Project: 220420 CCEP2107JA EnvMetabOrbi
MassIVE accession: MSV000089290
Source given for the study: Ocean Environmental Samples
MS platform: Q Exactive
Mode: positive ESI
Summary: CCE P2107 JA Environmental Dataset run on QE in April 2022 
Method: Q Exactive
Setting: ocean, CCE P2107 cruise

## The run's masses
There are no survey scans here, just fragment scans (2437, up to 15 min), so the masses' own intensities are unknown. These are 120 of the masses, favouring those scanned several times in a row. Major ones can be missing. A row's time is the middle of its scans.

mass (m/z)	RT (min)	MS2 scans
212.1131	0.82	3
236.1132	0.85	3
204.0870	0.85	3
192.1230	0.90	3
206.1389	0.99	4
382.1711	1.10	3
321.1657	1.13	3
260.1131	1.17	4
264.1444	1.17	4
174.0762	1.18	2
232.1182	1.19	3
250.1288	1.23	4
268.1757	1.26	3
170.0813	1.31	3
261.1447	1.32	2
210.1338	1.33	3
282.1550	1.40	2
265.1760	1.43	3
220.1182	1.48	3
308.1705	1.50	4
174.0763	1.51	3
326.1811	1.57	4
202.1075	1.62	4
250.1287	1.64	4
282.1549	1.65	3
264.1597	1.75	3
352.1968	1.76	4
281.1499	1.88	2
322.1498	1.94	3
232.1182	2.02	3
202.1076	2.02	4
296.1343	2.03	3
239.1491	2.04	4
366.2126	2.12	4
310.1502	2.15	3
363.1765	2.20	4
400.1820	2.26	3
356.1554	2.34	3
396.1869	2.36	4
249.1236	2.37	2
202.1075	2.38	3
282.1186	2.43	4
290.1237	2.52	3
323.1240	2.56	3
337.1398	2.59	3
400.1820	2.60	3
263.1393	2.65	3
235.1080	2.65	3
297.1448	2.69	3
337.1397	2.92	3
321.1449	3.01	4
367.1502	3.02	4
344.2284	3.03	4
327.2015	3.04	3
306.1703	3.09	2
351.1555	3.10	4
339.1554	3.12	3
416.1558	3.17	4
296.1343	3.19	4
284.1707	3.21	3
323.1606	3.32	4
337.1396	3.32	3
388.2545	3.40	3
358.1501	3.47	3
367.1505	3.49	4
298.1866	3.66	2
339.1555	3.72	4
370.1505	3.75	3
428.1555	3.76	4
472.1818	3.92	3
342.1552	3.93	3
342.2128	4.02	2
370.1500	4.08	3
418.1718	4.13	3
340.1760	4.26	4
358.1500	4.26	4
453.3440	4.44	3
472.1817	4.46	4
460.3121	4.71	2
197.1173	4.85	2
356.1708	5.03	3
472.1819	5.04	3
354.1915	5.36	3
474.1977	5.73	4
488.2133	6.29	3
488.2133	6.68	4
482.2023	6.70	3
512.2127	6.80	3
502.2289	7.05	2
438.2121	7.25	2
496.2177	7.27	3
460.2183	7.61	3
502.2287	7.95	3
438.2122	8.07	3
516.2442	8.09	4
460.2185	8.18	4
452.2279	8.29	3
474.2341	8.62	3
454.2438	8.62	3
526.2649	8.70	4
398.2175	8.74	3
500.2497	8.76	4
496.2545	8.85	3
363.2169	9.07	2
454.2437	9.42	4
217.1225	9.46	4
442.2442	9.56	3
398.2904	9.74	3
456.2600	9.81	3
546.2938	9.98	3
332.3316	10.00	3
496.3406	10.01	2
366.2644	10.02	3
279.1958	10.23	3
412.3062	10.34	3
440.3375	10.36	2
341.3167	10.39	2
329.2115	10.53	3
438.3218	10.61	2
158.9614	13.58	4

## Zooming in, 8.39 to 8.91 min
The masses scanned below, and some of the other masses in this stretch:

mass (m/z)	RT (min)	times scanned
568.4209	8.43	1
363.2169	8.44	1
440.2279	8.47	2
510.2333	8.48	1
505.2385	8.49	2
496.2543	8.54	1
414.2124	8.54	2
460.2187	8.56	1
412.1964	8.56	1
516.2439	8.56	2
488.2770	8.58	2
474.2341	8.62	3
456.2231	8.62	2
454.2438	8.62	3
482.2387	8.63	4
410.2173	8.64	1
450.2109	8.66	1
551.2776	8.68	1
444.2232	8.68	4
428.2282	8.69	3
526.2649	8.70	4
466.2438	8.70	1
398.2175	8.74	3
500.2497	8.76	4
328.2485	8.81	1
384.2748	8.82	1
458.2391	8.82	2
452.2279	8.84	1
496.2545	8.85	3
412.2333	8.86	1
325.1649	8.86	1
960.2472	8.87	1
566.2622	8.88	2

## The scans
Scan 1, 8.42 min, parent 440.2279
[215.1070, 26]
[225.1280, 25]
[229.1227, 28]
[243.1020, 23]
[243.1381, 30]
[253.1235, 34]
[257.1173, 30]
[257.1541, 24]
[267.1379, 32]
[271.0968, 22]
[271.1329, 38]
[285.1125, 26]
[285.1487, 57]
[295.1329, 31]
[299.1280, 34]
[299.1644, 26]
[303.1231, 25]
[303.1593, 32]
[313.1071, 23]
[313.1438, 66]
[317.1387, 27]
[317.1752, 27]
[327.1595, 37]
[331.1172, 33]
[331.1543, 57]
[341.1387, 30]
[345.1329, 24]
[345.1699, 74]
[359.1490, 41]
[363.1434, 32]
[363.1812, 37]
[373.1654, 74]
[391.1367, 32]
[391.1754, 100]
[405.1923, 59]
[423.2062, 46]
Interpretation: C22H34NO8+; most likely C22H30O8 as [M+NH4]+. No structure assigned.

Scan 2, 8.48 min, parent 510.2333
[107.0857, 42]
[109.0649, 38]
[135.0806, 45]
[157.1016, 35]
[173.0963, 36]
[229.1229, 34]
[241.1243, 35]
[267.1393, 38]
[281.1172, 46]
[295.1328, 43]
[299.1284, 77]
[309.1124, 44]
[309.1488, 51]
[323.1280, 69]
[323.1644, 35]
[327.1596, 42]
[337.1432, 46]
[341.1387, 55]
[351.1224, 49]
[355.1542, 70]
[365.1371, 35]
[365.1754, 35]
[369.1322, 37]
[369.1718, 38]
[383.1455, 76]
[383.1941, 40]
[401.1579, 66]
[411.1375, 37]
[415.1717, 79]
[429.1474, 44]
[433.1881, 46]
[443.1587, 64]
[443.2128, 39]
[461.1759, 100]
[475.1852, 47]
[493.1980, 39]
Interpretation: Fragment formulas: 327.1596 C20H23O4+, 299.1284 C18H19O4+, 135.0806 C9H11O+, 107.0857 C8H11+. The ion is C25H36NO10+.

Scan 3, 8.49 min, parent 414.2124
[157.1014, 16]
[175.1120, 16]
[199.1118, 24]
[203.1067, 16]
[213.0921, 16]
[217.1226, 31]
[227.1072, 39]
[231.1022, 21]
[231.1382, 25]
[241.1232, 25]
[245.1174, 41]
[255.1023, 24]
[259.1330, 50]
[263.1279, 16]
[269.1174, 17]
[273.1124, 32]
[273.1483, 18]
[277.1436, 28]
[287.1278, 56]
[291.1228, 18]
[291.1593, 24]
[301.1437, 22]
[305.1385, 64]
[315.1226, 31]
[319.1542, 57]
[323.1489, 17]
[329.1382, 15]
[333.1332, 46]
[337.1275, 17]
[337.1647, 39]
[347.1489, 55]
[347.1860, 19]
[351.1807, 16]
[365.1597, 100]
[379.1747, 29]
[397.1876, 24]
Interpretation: Fragment formulas: 365.1597 C19H25O7+, 347.1489 C19H23O6+, 333.1332 C18H21O6+, 319.1542 C18H23O5+, 305.1385 C17H21O5+, 287.1278 C17H19O4+. C20H32NO8+; most likely C20H28O8 as [M+NH4]+. No structure assigned.

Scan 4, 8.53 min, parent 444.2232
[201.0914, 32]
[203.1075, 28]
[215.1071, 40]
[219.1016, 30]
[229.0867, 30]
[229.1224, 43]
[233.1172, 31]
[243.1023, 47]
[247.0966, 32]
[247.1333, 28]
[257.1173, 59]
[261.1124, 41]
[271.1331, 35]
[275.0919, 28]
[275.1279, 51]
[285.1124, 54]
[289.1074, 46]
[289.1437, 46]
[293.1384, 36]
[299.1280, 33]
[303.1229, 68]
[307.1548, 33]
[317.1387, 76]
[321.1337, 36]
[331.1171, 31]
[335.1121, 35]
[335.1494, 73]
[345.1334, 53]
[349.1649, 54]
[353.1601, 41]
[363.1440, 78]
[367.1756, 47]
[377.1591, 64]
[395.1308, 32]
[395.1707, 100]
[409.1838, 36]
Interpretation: Assigned product ions: 395.1707 C20H27O8+, 363.1440 C19H23O7+. C21H34NO9+; most likely C21H30O9 as [M+NH4]+. No structure assigned.

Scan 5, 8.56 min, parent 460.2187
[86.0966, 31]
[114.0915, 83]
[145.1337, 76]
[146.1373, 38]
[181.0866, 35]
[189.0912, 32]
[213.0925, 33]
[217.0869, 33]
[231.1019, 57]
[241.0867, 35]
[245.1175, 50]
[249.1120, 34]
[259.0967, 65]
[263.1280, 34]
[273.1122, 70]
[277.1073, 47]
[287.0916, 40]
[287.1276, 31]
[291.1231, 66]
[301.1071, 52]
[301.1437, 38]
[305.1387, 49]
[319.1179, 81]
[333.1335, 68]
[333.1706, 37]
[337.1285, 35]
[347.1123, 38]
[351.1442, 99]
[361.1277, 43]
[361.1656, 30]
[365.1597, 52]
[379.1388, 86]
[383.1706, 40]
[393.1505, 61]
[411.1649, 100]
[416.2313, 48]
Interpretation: Assigned product ions: 411.1649 C20H27O9+, 379.1388 C19H23O8+, 351.1442 C18H23O7+, 333.1335 C18H21O6+. The ion is C21H34NO10+.

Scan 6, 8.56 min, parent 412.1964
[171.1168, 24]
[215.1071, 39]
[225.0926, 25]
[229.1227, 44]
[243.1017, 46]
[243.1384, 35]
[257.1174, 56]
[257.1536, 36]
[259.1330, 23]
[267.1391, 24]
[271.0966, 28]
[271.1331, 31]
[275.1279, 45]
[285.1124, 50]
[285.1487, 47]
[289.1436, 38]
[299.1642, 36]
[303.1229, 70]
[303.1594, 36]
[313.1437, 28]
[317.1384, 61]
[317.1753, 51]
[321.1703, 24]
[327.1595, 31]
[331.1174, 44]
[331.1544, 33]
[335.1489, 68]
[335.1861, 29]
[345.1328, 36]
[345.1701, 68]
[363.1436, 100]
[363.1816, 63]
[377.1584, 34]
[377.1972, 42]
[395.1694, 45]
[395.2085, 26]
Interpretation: Peaks explained: 363.1436 C19H23O7+, 335.1489 C18H23O6+, 317.1753 C19H25O4+, 317.1384 C18H21O5+, 303.1229 C17H19O5+, 285.1124 C17H17O4+. C20H30NO8+; most likely C20H26O8 as [M+NH4]+. No structure assigned.

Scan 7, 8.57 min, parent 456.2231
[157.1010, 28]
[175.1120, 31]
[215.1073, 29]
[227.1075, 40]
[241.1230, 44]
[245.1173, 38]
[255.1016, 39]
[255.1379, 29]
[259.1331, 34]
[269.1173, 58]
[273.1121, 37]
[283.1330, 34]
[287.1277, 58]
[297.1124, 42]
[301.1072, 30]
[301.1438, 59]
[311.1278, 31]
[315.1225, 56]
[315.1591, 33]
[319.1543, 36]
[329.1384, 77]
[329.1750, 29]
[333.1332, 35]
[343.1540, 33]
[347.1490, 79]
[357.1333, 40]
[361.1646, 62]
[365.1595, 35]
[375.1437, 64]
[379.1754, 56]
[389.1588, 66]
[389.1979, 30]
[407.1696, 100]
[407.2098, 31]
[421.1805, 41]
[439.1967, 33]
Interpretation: Assigned ions: 407.1696 C21H27O8+, 347.1490 C19H23O6+. C22H34NO9+; most likely C22H30O9 as [M+NH4]+. No structure assigned.

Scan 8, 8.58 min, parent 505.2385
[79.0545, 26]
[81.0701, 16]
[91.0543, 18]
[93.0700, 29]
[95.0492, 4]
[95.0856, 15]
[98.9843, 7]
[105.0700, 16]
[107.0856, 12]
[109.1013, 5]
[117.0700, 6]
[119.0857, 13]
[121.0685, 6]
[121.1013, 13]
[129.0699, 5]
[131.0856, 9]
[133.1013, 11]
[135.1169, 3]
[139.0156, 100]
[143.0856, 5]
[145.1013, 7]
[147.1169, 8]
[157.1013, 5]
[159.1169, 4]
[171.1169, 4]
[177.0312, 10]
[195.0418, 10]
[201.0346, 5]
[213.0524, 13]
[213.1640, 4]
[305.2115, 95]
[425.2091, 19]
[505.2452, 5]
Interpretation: Fragments with one fitting formula: 105.0700 C8H9+, 93.0700 C7H9+, 91.0543 C7H7+, 81.0701 C6H9+, 79.0545 C6H7+. Commonly read as 91.0543 (benzyl or tropylium), though other structures fit.

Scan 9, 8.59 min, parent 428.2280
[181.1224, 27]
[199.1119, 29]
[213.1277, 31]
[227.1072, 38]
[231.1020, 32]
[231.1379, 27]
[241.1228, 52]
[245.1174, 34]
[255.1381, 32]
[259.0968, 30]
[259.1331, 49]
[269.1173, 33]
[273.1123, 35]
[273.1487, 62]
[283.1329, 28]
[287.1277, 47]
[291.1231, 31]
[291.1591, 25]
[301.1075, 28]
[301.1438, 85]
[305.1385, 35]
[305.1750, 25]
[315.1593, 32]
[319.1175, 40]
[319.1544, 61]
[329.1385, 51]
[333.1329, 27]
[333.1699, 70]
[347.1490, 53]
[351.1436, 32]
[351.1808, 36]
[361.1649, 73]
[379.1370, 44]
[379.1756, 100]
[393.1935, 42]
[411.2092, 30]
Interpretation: Fragment formulas: 379.1756 C20H27O7+, 301.1438 C18H21O4+. C21H34NO8+; most likely C21H30O8 as [M+NH4]+. No structure assigned.

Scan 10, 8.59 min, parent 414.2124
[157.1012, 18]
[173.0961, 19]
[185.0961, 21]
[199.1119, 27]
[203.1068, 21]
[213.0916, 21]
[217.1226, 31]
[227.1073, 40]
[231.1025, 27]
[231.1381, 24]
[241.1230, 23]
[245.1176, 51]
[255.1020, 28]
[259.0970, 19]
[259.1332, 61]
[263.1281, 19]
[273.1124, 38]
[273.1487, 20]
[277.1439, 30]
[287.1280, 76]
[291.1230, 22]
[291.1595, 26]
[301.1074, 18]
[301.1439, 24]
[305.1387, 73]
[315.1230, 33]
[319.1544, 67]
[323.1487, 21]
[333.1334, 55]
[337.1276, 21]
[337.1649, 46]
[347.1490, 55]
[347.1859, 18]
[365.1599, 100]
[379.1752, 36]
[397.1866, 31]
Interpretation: Assigned product ions: 365.1599 C19H25O7+, 287.1280 C17H19O4+. C20H32NO8+; most likely C20H28O8 as [M+NH4]+. No structure assigned.

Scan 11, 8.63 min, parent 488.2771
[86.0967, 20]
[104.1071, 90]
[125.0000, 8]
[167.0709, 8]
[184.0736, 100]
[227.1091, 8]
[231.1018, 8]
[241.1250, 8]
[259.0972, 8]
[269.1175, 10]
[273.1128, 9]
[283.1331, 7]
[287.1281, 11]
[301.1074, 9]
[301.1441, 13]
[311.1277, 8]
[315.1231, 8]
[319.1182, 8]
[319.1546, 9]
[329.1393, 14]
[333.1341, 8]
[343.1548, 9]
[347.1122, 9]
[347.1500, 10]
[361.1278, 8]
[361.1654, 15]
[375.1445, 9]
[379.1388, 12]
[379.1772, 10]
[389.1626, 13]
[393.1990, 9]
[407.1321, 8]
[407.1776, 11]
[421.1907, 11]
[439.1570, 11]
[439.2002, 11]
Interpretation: Assigned ions: 184.0736 C5H15NO4P+, 104.1071 C5H14NO+, 86.0967 C5H12N+. Fragments are those of a lysophosphatidylcholine. Mass fits LPC 16:4, C24H42NO7P, as [M+H]+. Double-bond position and branching are not determined.

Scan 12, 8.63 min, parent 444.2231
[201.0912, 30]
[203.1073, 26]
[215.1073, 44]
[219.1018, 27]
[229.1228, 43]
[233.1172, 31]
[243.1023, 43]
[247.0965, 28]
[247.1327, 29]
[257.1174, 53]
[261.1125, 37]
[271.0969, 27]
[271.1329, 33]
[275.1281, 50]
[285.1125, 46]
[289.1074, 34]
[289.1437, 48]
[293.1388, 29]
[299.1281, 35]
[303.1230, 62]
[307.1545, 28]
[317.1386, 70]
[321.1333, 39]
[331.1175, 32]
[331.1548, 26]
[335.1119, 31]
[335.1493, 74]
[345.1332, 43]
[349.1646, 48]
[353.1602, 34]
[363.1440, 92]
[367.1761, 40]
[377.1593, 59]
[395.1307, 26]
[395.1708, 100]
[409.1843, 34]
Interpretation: Fragment formulas: 395.1708 C20H27O8+, 363.1440 C19H23O7+. C21H34NO9+; most likely C21H30O9 as [M+NH4]+. No structure assigned.

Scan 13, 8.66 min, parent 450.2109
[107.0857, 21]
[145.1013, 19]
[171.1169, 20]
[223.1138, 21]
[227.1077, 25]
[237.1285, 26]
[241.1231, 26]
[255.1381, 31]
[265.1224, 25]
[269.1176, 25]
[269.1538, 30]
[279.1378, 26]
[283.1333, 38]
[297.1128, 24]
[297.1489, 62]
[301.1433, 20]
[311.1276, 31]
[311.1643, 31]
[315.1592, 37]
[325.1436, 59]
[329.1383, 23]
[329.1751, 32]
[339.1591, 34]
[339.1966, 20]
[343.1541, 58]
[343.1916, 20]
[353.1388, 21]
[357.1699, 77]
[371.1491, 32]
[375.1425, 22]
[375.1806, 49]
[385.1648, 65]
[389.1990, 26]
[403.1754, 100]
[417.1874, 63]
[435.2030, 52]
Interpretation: Ion formula probably C21H33NNaO8+. This ion alone may not settle the call.

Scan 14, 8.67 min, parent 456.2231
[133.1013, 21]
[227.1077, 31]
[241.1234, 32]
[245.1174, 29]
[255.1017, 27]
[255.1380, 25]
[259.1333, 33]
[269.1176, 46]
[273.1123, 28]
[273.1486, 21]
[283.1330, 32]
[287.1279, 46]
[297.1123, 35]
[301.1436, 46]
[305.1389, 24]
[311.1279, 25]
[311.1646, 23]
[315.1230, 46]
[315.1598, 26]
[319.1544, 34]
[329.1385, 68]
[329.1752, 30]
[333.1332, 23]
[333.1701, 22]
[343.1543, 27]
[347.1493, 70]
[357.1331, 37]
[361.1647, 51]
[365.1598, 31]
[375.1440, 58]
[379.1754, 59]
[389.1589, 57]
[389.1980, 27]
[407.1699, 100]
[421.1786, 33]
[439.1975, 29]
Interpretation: Assigned ions: 407.1699 C21H27O8+, 379.1754 C20H27O7+, 347.1493 C19H23O6+, 329.1385 C19H21O5+. C22H34NO9+; most likely C22H30O9 as [M+NH4]+. No structure assigned.

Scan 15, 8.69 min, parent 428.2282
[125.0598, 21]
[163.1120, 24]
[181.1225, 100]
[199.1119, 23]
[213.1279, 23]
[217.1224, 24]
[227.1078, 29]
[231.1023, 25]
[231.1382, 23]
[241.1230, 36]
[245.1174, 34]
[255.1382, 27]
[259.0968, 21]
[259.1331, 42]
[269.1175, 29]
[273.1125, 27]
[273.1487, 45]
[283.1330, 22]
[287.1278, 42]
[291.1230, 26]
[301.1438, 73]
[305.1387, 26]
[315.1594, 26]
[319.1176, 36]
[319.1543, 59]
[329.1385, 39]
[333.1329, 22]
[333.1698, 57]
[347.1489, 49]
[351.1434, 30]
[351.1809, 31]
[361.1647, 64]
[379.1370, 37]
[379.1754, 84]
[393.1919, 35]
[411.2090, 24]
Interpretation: Fragments: 379.1754 C20H27O7+, 301.1438 C18H21O4+, 181.1225 C11H17O2+. C21H34NO8+; most likely C21H30O8 as [M+NH4]+. No structure assigned.

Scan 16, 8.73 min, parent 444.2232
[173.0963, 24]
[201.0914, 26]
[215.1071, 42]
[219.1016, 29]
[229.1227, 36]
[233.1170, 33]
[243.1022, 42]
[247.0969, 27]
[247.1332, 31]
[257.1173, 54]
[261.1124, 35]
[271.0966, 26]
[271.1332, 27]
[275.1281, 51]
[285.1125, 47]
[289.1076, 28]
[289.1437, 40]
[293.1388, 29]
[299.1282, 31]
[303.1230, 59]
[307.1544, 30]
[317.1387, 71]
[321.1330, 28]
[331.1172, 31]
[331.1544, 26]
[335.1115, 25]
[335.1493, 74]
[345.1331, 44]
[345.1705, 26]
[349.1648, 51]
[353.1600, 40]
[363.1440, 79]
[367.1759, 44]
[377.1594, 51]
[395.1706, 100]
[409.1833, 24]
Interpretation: Assigned ions: 395.1706 C20H27O8+, 363.1440 C19H23O7+. C21H34NO9+; most likely C21H30O9 as [M+NH4]+. No structure assigned.

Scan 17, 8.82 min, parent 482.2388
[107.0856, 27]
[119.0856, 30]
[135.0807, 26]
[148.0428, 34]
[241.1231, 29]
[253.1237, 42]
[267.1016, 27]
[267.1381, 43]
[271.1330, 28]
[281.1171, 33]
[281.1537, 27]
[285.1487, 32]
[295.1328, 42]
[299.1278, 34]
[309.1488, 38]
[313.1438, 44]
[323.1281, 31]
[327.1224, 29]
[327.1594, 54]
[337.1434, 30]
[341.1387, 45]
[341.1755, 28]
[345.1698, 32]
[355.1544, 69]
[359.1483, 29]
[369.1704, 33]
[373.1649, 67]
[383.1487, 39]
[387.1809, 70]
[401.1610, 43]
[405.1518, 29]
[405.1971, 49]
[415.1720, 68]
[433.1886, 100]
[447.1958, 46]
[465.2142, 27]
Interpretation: Assigned ions: 401.1610 C22H25O7+, 387.1809 C22H27O6+, 373.1649 C21H25O6+, 355.1544 C21H23O5+. C24H36NO9+; most likely C24H32O9 as [M+NH4]+. No structure assigned.

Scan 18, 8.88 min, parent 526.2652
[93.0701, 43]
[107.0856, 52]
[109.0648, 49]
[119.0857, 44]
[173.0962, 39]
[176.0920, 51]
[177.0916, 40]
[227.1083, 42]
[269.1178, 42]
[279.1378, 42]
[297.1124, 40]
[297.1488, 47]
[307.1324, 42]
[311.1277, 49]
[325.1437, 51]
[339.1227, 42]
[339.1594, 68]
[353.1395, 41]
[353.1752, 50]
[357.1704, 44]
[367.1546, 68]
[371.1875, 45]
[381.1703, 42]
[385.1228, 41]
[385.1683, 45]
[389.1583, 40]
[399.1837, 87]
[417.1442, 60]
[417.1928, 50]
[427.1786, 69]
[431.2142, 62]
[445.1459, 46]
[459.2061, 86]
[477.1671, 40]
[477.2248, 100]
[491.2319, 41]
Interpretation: Ion formula probably C26H40NO10+. This scan alone may not settle the call.

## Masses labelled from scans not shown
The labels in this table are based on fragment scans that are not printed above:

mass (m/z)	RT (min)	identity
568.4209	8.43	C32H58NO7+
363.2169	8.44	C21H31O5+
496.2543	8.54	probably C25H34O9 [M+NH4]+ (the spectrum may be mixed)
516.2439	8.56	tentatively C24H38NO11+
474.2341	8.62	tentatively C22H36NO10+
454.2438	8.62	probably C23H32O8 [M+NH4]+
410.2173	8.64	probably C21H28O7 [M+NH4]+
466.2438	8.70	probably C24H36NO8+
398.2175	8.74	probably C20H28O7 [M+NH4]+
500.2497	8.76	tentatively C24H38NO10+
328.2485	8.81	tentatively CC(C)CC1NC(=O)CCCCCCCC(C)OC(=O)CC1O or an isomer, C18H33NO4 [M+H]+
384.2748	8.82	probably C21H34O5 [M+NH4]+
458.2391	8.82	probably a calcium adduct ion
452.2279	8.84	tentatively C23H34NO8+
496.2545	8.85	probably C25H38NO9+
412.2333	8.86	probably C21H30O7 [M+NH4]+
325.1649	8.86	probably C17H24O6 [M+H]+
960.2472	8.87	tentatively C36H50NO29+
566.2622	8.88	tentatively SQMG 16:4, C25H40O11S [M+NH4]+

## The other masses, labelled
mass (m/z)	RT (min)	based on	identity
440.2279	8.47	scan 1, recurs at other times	probably C22H30O8 [M+NH4]+ (perhaps background, or a peak's tail)
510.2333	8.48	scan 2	probably C25H36NO10+
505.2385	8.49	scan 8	unknown
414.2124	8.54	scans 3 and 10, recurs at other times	probably C20H28O8 [M+NH4]+ (perhaps background, or a peak's tail)
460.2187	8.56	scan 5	C21H34NO10+
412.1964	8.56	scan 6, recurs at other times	probably C20H26O8 [M+NH4]+ (perhaps background, or a peak's tail)
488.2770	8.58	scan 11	LPC 16:4, C24H42NO7P [M+H]+
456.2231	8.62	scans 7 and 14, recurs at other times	probably C22H30O9 [M+NH4]+ (perhaps background, or a peak's tail)
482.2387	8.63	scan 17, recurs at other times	probably C24H32O9 [M+NH4]+ (perhaps background, or a peak's tail)
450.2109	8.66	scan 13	tentatively C21H33NNaO8+
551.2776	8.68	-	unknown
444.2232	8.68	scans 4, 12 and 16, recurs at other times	probably C21H30O9 [M+NH4]+ (perhaps background, or a peak's tail)
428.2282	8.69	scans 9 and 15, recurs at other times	probably C21H30O8 [M+NH4]+ (perhaps background, or a peak's tail)
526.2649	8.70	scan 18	tentatively C26H40NO10+